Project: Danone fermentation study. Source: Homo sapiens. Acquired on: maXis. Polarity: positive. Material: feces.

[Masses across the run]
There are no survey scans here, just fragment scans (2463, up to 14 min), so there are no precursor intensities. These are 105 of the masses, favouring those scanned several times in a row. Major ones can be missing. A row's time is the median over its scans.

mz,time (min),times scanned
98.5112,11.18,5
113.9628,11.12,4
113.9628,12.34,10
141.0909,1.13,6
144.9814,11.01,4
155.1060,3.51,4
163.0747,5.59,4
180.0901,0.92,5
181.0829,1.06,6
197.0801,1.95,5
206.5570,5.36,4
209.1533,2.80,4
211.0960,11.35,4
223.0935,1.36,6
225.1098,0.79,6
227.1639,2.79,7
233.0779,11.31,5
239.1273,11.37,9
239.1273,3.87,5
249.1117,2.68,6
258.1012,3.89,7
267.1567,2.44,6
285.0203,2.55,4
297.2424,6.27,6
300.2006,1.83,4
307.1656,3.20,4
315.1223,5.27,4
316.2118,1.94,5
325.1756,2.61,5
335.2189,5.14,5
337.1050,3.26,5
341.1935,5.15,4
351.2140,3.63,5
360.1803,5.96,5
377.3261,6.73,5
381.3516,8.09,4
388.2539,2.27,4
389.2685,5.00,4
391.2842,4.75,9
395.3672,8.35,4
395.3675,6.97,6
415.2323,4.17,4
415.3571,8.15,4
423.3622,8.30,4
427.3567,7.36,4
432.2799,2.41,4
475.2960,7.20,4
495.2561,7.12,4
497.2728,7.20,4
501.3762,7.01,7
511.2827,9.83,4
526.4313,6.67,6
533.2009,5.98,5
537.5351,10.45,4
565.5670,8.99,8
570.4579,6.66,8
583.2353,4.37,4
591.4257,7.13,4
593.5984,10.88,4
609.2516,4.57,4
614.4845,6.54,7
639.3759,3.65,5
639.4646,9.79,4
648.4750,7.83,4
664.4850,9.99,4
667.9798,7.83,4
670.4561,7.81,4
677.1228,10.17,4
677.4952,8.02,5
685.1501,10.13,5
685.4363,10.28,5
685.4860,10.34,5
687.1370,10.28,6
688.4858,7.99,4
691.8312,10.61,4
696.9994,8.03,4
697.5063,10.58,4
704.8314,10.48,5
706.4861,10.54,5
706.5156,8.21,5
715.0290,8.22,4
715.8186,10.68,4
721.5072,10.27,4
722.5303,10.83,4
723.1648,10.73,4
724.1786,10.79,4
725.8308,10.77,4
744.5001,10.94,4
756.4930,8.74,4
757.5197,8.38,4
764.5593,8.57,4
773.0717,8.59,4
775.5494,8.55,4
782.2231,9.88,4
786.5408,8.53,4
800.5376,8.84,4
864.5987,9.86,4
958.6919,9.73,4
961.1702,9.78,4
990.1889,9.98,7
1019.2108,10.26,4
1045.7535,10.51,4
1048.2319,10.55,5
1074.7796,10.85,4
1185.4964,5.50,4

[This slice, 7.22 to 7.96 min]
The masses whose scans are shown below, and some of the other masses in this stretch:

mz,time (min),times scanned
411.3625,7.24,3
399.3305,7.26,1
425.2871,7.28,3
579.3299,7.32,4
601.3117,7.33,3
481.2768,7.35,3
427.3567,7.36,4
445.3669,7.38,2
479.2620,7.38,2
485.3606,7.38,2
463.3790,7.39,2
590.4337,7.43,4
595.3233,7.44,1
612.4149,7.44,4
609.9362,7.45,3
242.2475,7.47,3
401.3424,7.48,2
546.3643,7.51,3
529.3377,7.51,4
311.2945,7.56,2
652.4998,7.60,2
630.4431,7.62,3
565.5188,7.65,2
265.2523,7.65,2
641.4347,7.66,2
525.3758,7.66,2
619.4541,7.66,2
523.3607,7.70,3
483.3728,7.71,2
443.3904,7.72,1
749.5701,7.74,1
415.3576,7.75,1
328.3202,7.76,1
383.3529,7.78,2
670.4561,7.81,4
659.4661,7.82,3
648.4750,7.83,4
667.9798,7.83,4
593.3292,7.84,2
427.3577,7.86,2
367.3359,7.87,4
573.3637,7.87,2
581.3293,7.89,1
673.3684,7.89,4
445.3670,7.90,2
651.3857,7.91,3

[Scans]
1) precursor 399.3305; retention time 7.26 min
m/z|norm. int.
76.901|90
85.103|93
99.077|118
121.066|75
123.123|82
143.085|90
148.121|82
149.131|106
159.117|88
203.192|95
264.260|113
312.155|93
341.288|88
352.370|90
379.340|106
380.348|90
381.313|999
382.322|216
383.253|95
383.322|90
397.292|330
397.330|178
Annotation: Small ions: 143.085 C11H11+.

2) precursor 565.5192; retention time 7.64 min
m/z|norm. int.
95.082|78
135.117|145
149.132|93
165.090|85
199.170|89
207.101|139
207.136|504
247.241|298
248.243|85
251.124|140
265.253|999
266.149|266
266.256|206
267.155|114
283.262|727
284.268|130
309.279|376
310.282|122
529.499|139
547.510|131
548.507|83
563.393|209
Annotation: Composition C36H69O4+; not identified further.

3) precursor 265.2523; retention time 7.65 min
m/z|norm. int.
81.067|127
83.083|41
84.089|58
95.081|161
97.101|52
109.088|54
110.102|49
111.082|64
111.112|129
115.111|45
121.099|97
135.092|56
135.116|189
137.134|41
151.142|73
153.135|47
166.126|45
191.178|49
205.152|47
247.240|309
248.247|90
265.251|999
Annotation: Composition C18H33O+; not identified further.

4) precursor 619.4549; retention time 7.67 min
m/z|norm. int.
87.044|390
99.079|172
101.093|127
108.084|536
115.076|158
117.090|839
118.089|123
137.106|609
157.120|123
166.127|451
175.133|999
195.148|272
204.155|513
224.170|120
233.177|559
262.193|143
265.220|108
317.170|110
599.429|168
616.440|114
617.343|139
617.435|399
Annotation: Small ions: 117.090 C6H13O2+, 87.044 C4H7O2+.

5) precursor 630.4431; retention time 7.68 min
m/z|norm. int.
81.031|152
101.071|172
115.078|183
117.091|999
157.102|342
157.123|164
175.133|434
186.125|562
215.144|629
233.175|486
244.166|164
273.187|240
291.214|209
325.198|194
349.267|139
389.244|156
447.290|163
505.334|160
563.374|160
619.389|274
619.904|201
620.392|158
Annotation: Small ions: 117.091 C6H13O2+, 101.071 C4H9N2O+.

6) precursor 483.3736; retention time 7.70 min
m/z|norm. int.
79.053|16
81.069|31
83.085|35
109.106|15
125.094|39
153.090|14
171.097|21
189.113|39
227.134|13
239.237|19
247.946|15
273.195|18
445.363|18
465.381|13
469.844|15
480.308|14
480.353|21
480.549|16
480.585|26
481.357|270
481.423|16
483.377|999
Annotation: Small ions: 83.085 C6H11+, 81.069 C6H9+.

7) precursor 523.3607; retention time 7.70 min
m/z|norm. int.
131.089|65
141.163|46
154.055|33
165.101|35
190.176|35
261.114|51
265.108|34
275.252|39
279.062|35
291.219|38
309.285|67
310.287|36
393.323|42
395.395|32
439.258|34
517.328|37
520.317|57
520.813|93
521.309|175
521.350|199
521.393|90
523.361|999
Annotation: Tentative composition C30H51O7+. This scan alone may not settle the call.

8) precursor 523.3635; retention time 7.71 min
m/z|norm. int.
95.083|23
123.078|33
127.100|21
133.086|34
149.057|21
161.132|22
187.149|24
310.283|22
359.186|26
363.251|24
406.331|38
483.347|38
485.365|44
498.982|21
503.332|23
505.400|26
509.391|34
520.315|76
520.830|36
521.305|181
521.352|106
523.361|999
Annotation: Tentative composition C30H51O7+. This scan alone may not settle the call.

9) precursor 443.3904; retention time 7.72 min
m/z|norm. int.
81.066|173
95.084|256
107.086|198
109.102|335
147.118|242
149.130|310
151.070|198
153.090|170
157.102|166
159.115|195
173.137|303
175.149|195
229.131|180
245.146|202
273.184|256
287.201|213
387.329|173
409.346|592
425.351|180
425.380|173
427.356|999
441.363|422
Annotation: Composition C30H51O2+; not identified further. This scan alone may not settle the call.

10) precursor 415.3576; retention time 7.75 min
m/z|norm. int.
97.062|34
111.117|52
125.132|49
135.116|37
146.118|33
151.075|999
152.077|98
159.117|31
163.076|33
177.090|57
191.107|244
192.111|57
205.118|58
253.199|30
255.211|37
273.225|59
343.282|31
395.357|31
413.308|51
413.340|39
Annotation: Tentative composition C28H47O2+. This scan alone may not settle the call. (p = 0.78).
Ranked candidates for C28H46O2 [M+H]+:
dehydro-gamma-tocopherol, Cc1c(O)cc2c(c1C)OC(C)(CCCC(C)CCCC(C)CCCC(C)C)C=C2: 14%
CC(=CCC1=C(C)C(=O)C(C)=CC1=O)CCCC(C)CCCC(C)CCCC(C)C: 6%
CC(C)=CCCC(C)CCCC(C)CCCC1(C)CCc2cc(O)c(C)c(C)c2O1: 5%
CC(C)=CCCC(C)CCCC(C)CCCC1(C)CCc2c(C)c(O)cc(C)c2O1: 4%
CC(=CCCC(C)CCCC1(C)CCc2cc(O)c(C)c(C)c2O1)CCCC(C)C: 3%
other: 68%
Annotated peaks:
m/z 111.117 C8H15+
m/z 125.132 C9H17+
m/z 151.075 C9H11O2+
m/z 177.090 C11H13O2+

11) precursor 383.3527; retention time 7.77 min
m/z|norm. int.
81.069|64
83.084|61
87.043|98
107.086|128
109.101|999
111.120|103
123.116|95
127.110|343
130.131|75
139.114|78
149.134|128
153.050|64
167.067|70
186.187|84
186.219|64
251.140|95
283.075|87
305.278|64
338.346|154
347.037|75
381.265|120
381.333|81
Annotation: Tentative composition C24H47O3+. (p = 0.87).
Annotated peaks:
m/z 81.069 C6H9+
m/z 87.043 C4H7O2+
m/z 107.086 C8H11+
m/z 109.101 C8H13+
m/z 123.116 C9H15+

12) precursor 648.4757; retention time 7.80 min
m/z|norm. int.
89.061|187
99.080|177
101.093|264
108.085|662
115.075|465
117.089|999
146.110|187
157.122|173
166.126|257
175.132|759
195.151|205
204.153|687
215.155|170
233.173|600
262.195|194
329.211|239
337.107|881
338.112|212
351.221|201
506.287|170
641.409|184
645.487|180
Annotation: Small ions: 115.075 C6H11O2+, 99.080 C6H11O+.

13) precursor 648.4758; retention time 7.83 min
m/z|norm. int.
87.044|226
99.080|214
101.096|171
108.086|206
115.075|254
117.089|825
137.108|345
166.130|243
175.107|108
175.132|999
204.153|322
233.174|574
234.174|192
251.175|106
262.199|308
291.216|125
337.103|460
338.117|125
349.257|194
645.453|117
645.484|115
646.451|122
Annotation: Small ions: 115.075 C6H11O2+, 101.096 C6H13O+, 99.080 C6H11O+.

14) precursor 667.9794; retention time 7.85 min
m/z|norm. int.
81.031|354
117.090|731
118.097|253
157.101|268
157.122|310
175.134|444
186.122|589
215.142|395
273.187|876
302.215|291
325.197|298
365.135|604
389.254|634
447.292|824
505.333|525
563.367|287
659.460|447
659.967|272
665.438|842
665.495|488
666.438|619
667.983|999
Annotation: Small ions: 118.097 C4H12N3O+, 117.090 C6H13O2+.

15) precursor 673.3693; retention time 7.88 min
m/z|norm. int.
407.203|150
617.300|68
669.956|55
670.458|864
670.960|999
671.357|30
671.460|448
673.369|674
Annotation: Tentative composition C39H54NaO8+. This ion alone may not settle the call. Some main peaks are unassigned, so the spectrum may be mixed.

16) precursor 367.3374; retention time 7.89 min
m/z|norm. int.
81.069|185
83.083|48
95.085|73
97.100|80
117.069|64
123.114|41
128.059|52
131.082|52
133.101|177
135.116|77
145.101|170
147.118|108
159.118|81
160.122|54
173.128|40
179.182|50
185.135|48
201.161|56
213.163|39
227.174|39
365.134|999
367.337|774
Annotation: Small ions: 135.116 C10H15+, 117.069 C9H9+, 95.085 C7H11+, 81.069 C6H9+.

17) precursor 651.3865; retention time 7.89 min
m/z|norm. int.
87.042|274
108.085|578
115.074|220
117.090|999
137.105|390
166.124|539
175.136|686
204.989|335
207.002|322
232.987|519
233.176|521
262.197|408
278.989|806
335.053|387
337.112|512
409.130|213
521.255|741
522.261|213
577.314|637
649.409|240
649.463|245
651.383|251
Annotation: Tentative composition C39H55O8+. This scan alone may not settle the call. Some main peaks are unassigned, so the spectrum may be mixed.

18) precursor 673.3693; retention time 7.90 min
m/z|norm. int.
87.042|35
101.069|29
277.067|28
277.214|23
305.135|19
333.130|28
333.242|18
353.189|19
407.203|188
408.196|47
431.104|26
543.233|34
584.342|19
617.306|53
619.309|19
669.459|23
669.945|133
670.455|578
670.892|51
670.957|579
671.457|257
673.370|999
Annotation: Tentative composition C39H54NaO8+. This ion alone may not settle the call. Some main peaks are unassigned, so the spectrum may be mixed.

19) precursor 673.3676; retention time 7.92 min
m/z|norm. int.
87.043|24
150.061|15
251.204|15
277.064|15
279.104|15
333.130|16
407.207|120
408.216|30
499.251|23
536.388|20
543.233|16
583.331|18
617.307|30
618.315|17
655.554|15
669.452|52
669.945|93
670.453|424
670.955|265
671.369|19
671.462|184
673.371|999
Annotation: Tentative composition C39H54NaO8+. This ion alone may not settle the call.

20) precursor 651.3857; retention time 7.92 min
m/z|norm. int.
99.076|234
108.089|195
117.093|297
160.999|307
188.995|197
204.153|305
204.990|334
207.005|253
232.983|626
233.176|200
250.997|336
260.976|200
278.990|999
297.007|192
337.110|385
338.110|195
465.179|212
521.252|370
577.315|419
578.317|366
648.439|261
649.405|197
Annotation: Tentative composition C39H55O8+. This scan alone may not settle the call. Some main peaks are unassigned, so the spectrum may be mixed.

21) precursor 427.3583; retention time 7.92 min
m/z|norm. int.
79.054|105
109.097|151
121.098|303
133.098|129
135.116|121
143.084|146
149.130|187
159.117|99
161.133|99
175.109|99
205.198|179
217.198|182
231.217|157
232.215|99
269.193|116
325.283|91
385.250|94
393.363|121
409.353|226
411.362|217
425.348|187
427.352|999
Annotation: Tentative composition C29H47O2+. This scan alone may not settle the call.

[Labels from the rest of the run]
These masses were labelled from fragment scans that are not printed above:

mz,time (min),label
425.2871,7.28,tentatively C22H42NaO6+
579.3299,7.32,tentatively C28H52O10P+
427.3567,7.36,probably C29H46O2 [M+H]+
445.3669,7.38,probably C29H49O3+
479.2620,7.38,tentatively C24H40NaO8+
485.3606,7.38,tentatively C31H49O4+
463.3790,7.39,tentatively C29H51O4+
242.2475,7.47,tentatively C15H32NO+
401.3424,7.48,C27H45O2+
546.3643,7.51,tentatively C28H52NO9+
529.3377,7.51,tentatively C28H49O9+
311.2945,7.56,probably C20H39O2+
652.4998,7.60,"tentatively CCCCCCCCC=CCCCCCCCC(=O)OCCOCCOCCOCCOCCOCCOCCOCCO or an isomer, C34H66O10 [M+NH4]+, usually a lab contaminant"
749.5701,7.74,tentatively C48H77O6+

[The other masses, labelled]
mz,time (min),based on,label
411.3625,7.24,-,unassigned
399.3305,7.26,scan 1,unassigned
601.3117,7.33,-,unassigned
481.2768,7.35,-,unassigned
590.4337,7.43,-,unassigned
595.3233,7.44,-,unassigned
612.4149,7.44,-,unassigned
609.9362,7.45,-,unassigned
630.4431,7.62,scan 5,unassigned
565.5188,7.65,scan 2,probably C36H69O4+
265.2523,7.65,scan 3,probably C18H33O+
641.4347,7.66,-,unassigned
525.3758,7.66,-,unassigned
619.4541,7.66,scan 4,unassigned
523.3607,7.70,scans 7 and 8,tentatively C30H51O7+
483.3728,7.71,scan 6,unassigned
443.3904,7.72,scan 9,probably C30H51O2+
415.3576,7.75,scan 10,tentatively C28H47O2+
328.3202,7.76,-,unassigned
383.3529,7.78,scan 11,tentatively C24H47O3+
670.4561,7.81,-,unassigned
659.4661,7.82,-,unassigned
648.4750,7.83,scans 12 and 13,unassigned
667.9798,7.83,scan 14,unassigned
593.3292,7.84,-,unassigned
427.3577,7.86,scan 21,tentatively C29H47O2+
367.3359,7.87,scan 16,unassigned
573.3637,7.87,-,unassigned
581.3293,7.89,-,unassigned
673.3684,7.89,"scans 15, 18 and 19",tentatively C39H54NaO8+ (the spectrum may be mixed)
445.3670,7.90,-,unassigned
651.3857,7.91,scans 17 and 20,tentatively C39H55O8+ (the spectrum may be mixed)